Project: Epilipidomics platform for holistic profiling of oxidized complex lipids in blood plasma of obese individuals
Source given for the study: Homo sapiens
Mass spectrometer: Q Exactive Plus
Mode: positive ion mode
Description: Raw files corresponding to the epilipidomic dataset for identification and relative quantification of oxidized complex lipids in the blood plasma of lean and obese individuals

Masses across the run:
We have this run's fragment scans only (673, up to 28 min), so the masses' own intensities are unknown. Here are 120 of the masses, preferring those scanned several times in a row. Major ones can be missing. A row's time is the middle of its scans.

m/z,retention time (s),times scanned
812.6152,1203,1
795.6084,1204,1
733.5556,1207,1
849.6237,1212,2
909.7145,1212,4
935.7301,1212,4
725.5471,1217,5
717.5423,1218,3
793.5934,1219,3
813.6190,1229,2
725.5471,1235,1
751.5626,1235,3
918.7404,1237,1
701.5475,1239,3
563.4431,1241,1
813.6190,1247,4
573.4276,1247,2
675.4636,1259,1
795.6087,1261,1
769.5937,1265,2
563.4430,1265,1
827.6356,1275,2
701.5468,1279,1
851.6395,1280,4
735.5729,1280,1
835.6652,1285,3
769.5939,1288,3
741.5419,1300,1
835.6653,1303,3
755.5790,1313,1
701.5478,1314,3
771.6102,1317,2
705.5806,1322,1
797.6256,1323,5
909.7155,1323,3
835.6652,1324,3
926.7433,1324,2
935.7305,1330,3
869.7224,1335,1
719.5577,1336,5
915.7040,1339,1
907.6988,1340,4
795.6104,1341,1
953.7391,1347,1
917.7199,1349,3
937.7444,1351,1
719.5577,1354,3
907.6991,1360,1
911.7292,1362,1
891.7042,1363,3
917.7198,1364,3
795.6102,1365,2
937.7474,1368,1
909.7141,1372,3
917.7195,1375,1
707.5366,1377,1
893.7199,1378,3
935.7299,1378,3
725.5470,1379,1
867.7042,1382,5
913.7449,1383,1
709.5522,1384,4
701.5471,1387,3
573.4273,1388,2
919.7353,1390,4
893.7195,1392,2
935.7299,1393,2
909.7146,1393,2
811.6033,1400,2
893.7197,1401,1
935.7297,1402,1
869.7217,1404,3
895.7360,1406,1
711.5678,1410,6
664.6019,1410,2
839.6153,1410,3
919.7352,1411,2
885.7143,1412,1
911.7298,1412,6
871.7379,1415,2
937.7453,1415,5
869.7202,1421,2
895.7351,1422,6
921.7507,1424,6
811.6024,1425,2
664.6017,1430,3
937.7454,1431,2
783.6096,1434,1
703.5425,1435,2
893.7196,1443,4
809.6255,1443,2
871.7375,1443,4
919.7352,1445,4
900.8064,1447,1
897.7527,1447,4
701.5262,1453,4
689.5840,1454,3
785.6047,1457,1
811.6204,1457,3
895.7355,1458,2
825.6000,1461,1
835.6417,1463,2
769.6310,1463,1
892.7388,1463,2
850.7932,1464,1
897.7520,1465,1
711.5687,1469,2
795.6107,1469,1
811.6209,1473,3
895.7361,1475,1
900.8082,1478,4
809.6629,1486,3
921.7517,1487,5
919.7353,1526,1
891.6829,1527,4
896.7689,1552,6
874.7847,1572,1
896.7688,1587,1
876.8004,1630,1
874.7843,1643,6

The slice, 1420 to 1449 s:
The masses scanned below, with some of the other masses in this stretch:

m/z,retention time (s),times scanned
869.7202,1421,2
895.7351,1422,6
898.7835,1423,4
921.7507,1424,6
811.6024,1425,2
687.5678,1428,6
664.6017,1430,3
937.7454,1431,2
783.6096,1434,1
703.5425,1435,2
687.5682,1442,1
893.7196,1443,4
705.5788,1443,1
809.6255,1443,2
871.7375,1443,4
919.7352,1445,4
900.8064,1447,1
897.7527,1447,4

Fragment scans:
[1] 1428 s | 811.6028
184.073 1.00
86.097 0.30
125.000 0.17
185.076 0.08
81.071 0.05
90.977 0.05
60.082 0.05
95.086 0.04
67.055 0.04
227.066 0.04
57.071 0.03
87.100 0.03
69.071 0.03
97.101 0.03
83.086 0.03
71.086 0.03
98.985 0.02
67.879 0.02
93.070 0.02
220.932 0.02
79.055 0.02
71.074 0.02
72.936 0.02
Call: Likely the lipid PC 38:4 (C46H84NO8P, [M+H]+). What was isolated is the M+1 isotope of that ion.

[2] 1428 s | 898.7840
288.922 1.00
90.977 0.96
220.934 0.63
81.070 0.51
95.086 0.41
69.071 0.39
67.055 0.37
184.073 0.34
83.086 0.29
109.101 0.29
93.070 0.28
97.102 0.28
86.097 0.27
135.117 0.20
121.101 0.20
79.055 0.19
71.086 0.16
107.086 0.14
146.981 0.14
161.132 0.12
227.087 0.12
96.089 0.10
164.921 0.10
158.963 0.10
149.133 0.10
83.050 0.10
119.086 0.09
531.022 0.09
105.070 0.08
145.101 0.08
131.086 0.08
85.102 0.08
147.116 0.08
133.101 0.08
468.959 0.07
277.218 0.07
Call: Low-mass fragments fit 131.086 C10H11+, 119.086 C9H11+, 109.101 C8H13+, 107.086 C8H11+, 105.070 C8H9+, 97.102 C7H13+, 95.086 C7H11+, 93.070 C7H9+, 86.097 C5H12N+, 85.102 C6H13+, 83.086 C6H11+, 83.050 C5H7O+, 81.070 C6H9+, 79.055 C6H7+, 71.086 C5H11+, 69.071 C5H9+, 67.055 C5H7+. Formula: undetermined. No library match.

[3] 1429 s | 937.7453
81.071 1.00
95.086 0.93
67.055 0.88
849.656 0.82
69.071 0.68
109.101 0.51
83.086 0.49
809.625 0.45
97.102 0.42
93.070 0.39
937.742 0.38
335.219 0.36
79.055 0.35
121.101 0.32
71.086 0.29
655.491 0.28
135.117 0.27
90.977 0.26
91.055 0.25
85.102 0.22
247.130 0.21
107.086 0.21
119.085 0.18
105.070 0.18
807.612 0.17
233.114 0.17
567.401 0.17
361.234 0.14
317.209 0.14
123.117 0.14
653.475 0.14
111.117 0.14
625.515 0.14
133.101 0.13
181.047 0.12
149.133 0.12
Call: Ion formula probably C57H102NaO8+.
Fragment ions:
937.742: C57H102NaO8+ precursor
807.612: C49H84NaO7+ loss of C8H18O
317.209: C18H30NaO3+
181.047: C7H10NaO4+
119.085: C9H11+
111.117: C8H15+
109.101: C8H13+
107.086: C8H11+
105.070: C8H9+
97.102: C7H13+
95.086: C7H11+
93.070: C7H9+
91.055: C7H7+
85.102: C6H13+
83.086: C6H11+
81.071: C6H9+
79.055: C6H7+
71.086: C5H11+
69.071: C5H9+
67.055: C5H7+

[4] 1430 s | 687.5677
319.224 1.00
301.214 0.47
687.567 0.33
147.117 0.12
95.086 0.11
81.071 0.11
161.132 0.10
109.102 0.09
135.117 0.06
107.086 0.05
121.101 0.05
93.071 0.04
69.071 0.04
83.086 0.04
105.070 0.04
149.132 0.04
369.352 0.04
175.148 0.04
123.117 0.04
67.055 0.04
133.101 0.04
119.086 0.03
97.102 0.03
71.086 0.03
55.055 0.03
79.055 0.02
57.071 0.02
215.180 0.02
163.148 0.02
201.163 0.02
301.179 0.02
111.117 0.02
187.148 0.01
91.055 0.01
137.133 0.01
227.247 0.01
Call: Ion formula probably C45H76NaO3+.

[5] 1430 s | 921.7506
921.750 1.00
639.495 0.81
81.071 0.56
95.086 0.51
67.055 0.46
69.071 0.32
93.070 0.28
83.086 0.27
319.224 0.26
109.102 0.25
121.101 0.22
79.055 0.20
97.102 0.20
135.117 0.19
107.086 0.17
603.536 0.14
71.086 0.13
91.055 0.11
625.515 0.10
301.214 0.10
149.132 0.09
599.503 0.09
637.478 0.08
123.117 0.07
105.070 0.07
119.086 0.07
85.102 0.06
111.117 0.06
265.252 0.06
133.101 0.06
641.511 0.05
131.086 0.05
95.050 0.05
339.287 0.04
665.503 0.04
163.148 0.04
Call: Ion formula probably C57H102NaO7+. Likely class: Glycerolipids.
Fragment ions:
921.750: C57H102NaO7+ precursor
599.503: C37H68NaO4+
265.252: C16H34NaO+
163.148: C12H19+
131.086: C10H11+
119.086: C9H11+
111.117: C8H15+
109.102: C8H13+
107.086: C8H11+
105.070: C8H9+
97.102: C7H13+
95.086: C7H11+
95.050: C6H7O+
93.070: C7H9+
91.055: C7H7+
85.102: C6H13+
83.086: C6H11+
81.071: C6H9+
79.055: C6H7+
71.086: C5H11+
69.071: C5H9+
67.055: C5H7+

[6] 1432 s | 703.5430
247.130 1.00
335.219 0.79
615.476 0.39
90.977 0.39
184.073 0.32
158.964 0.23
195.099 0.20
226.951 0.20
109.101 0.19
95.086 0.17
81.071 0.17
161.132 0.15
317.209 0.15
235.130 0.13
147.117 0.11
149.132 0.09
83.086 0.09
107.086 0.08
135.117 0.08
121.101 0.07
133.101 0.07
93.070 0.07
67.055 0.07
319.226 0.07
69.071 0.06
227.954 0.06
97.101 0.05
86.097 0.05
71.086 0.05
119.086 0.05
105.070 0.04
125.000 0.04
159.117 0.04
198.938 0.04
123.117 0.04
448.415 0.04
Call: Low-mass fragments fit 109.101 C8H13+, 107.086 C8H11+, 97.101 C7H13+, 95.086 C7H11+, 93.070 C7H9+, 83.086 C6H11+, 81.071 C6H9+. Formula: undetermined. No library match.

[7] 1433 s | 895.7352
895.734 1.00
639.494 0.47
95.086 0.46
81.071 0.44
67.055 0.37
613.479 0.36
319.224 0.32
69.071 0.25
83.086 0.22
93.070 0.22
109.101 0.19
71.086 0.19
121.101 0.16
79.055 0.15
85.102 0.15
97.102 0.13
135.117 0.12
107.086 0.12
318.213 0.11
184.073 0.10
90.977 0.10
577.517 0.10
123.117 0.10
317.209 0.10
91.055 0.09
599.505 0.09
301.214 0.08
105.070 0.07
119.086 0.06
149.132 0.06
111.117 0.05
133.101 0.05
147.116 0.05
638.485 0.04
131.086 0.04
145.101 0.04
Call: Low-mass fragments fit 131.086 C10H11+, 119.086 C9H11+, 111.117 C8H15+, 109.101 C8H13+, 107.086 C8H11+, 105.070 C8H9+, 97.102 C7H13+, 95.086 C7H11+, 93.070 C7H9+, 91.055 C7H7+, 85.102 C6H13+, 83.086 C6H11+, 81.071 C6H9+, 79.055 C6H7+, 71.086 C5H11+, 69.071 C5H9+. Formula: undetermined. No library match.

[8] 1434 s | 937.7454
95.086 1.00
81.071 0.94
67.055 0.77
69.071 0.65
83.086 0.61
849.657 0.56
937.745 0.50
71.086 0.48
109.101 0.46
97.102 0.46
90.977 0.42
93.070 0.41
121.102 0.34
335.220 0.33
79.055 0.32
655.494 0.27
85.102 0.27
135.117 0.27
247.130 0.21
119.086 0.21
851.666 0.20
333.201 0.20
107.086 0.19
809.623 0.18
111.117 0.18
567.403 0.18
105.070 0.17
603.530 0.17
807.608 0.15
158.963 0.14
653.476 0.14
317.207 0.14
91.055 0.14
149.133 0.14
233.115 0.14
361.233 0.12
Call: Ion formula probably C57H102NaO8+.
Fragment ions:
937.745: C57H102NaO8+ precursor
653.476: C39H66NaO6+
567.403: C34H56NaO5+
233.115: C12H18NaO3+
119.086: C9H11+
111.117: C8H15+
109.101: C8H13+
107.086: C8H11+
105.070: C8H9+
97.102: C7H13+
95.086: C7H11+
93.070: C7H9+
91.055: C7H7+
85.102: C6H13+
83.086: C6H11+
81.071: C6H9+
79.055: C6H7+
71.086: C5H11+
69.071: C5H9+
67.055: C5H7+

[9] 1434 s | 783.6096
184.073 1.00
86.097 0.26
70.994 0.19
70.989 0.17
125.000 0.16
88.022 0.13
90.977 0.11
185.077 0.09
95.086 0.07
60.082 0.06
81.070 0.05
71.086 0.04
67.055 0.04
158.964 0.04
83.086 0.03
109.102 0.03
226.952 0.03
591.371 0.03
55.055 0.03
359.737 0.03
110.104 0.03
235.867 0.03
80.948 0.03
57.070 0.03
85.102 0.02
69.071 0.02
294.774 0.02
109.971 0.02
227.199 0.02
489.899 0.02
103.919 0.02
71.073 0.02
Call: Low-mass fragments fit 95.086 C7H11+, 86.097 C5H12N+, 81.070 C6H9+. Formula: undetermined. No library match.

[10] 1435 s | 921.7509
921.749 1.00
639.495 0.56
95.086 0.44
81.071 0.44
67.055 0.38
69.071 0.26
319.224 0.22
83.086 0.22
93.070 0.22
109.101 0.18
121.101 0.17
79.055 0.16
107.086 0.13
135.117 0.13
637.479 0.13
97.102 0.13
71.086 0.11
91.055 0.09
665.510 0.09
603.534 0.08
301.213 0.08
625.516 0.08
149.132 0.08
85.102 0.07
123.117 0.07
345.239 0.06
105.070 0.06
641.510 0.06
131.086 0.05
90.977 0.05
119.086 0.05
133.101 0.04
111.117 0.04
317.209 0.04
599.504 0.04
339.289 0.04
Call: Low-mass fragments fit 131.086 C10H11+, 119.086 C9H11+, 111.117 C8H15+, 109.101 C8H13+, 107.086 C8H11+, 105.070 C8H9+, 97.102 C7H13+, 95.086 C7H11+, 93.070 C7H9+, 91.055 C7H7+, 85.102 C6H13+, 83.086 C6H11+, 81.071 C6H9+, 79.055 C6H7+, 71.086 C5H11+, 69.071 C5H9+. Formula: undetermined. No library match.

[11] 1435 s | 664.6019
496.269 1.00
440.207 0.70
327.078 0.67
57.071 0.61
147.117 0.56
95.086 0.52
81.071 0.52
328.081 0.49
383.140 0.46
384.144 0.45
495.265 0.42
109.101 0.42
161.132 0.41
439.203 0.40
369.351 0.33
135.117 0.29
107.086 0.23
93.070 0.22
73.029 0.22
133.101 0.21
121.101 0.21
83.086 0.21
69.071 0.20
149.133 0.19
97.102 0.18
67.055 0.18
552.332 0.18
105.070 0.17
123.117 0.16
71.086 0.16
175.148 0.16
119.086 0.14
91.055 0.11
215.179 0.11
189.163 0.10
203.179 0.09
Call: Ion formula probably C45H78NO2+. Likely class: Steroids and steroid derivatives.
Fragment ions:
203.179: C15H23+
175.148: C13H19+
161.132: C12H17+
119.086: C9H11+
109.101: C8H13+
107.086: C8H11+
105.070: C8H9+
97.102: C7H13+
95.086: C7H11+
93.070: C7H9+
91.055: C7H7+
83.086: C6H11+
81.071: C6H9+
73.029: C3H5O2+
71.086: C5H11+
69.071: C5H9+
67.055: C5H7+
57.071: C4H9+

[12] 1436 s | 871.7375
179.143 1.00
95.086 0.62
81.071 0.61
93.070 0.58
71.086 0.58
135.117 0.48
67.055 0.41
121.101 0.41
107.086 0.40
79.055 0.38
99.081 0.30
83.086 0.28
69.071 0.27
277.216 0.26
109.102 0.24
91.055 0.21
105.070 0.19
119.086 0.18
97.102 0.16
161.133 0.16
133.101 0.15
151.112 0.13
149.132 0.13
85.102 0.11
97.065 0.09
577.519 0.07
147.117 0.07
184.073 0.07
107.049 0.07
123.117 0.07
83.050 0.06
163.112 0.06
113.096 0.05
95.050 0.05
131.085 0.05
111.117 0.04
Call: C55H99O7+; most likely C55H98O7 as [M+H]+. No structure assigned. This scan alone may not settle the call.
Fragment ions:
179.143: C12H19O+
163.112: C11H15O+
161.133: C12H17+
151.112: C10H15O+
131.085: C10H11+
119.086: C9H11+
113.096: C7H13O+
111.117: C8H15+
109.102: C8H13+
107.086: C8H11+
107.049: C7H7O+
105.070: C8H9+
99.081: C6H11O+
97.102: C7H13+
97.065: C6H9O+
95.086: C7H11+
95.050: C6H7O+
93.070: C7H9+
91.055: C7H7+
85.102: C6H13+
83.086: C6H11+
83.050: C5H7O+
81.071: C6H9+
79.055: C6H7+
71.086: C5H11+
69.071: C5H9+
67.055: C5H7+

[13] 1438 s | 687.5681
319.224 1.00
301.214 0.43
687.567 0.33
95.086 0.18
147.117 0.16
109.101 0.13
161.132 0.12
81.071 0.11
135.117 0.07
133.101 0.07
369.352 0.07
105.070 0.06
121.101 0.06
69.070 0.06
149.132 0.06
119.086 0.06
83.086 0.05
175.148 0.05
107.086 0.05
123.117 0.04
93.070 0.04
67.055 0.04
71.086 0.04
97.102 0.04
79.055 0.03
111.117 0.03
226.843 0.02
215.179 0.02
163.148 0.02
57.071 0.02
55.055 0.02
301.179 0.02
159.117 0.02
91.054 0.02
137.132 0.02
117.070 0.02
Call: Ion formula probably C45H76NaO3+.

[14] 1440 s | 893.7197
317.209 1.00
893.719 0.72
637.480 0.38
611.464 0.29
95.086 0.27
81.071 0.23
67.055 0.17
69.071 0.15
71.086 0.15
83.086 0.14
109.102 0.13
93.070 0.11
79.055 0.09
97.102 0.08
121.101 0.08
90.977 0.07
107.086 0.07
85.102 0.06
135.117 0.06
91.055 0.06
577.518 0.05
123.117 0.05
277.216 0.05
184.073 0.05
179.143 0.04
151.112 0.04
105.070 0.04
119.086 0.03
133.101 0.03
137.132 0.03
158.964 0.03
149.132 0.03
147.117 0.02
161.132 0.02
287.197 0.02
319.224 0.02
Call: Appears at about the same time as scan 12, and together they fit one molecule, C55H98O7, as [M+H]+ there and [M+Na]+ here. So this ion is probably C55H98NaO7+.

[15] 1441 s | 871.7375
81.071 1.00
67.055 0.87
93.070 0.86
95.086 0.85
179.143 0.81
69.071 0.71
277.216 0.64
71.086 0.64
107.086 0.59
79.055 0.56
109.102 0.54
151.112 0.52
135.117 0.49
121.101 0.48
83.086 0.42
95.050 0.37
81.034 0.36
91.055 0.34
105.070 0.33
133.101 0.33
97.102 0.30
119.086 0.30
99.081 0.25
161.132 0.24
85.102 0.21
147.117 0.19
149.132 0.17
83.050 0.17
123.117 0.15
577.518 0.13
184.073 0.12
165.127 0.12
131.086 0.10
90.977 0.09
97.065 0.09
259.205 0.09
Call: C55H99O7+; most likely C55H98O7 as [M+H]+. No structure assigned. Likely class: Glycerolipids. This scan alone may not settle the call.
Fragment ions:
179.143: C12H19O+
165.127: C11H17O+
161.132: C12H17+
151.112: C10H15O+
131.086: C10H11+
119.086: C9H11+
109.102: C8H13+
107.086: C8H11+
105.070: C8H9+
99.081: C6H11O+
97.102: C7H13+
97.065: C6H9O+
95.086: C7H11+
95.050: C6H7O+
93.070: C7H9+
91.055: C7H7+
85.102: C6H13+
83.086: C6H11+
83.050: C5H7O+
81.071: C6H9+
81.034: C5H5O+
79.055: C6H7+
71.086: C5H11+
69.071: C5H9+
67.055: C5H7+

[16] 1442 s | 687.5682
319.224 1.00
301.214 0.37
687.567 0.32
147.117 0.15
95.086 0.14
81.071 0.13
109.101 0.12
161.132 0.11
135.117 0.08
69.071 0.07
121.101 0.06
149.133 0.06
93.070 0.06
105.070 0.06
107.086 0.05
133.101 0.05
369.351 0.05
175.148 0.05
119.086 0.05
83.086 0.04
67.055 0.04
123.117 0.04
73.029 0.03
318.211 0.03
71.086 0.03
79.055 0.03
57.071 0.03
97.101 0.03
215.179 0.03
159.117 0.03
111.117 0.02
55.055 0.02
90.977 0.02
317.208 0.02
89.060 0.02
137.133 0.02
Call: Ion formula probably C45H76NaO3+.

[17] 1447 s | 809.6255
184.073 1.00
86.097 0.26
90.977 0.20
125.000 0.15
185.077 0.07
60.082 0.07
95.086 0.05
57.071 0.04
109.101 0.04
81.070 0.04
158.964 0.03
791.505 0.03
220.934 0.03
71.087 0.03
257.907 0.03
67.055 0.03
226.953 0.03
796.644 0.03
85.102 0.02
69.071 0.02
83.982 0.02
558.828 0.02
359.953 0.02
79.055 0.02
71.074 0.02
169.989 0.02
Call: Low-mass fragments fit 95.086 C7H11+, 86.097 C5H12N+. Formula: undetermined. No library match.

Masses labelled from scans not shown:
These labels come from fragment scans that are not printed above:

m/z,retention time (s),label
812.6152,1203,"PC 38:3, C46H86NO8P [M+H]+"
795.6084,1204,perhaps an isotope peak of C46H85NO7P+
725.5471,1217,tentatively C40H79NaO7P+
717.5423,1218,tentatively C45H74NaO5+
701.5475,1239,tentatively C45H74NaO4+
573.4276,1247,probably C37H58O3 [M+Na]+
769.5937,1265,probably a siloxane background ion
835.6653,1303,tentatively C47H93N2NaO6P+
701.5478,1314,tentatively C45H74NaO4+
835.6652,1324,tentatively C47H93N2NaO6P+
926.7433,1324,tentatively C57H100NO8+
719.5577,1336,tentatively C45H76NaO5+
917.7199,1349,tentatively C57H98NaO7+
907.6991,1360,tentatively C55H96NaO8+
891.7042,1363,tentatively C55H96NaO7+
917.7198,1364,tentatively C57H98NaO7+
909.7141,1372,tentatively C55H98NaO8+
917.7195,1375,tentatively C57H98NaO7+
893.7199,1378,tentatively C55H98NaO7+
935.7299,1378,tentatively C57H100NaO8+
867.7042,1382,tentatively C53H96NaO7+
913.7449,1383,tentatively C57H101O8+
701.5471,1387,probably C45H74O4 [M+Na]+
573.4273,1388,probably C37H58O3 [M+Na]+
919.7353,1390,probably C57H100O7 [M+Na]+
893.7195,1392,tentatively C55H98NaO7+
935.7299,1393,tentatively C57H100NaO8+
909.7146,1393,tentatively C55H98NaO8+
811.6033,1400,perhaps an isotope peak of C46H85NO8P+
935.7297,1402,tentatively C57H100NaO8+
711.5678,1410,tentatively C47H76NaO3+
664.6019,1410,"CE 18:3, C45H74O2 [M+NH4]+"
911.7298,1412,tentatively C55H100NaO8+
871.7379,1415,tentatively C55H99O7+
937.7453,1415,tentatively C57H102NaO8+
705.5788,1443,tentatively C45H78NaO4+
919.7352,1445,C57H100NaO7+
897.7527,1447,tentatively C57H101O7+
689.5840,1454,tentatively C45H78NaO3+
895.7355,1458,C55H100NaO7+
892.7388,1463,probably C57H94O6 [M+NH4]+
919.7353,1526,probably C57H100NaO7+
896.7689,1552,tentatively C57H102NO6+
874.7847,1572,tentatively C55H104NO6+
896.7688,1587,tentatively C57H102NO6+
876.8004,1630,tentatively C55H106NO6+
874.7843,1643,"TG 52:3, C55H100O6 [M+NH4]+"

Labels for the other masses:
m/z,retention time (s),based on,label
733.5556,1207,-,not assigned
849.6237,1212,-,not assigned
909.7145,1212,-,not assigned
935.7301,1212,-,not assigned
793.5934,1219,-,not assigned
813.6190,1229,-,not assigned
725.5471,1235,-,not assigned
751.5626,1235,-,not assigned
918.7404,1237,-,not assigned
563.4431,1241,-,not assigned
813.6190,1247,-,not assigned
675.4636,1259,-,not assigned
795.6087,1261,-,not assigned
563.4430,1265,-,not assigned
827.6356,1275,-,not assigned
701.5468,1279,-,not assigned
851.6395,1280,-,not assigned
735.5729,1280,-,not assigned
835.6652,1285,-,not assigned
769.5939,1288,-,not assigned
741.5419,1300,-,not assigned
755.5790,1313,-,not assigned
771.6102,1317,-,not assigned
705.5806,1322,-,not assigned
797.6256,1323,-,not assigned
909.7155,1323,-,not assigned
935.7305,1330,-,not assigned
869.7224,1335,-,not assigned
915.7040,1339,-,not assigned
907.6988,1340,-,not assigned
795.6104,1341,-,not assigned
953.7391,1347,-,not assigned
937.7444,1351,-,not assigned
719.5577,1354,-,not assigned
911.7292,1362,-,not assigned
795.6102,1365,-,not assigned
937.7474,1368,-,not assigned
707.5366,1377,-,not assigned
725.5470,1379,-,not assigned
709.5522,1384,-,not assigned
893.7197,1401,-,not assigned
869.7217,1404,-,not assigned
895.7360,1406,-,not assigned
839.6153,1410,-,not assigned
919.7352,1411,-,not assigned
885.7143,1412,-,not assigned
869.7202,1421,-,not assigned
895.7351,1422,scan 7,not assigned
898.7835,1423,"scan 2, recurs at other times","not assigned (perhaps background, or a peak's tail)"
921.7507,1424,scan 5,tentatively C57H102NaO7+
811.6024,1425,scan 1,perhaps an isotope peak of C46H85NO8P+
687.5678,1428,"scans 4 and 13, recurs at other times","tentatively C45H76NaO3+ (perhaps background, or a peak's tail)"
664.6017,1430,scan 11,tentatively C45H78NO2+
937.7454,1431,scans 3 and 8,tentatively C57H102NaO8+
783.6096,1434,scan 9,not assigned
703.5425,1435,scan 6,not assigned
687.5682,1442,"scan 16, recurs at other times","tentatively C45H76NaO3+ (perhaps background, or a peak's tail)"
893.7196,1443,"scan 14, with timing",probably [M+Na]+ of the molecule that gives 871.7375 (C55H98O7)
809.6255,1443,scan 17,not assigned
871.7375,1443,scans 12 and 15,probably C55H98O7 [M+H]+
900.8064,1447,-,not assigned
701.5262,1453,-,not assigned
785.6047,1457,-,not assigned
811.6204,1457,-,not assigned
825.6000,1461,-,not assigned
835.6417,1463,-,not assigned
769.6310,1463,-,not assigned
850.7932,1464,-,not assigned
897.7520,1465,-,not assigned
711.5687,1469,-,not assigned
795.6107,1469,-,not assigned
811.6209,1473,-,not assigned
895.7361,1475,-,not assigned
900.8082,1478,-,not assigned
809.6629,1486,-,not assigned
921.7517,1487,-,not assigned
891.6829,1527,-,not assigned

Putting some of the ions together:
- At 1443 s, 2 masses probably come from one molecule, C55H98O7: 871.7375 [M+H]+ and 893.7196 [M+Na]+.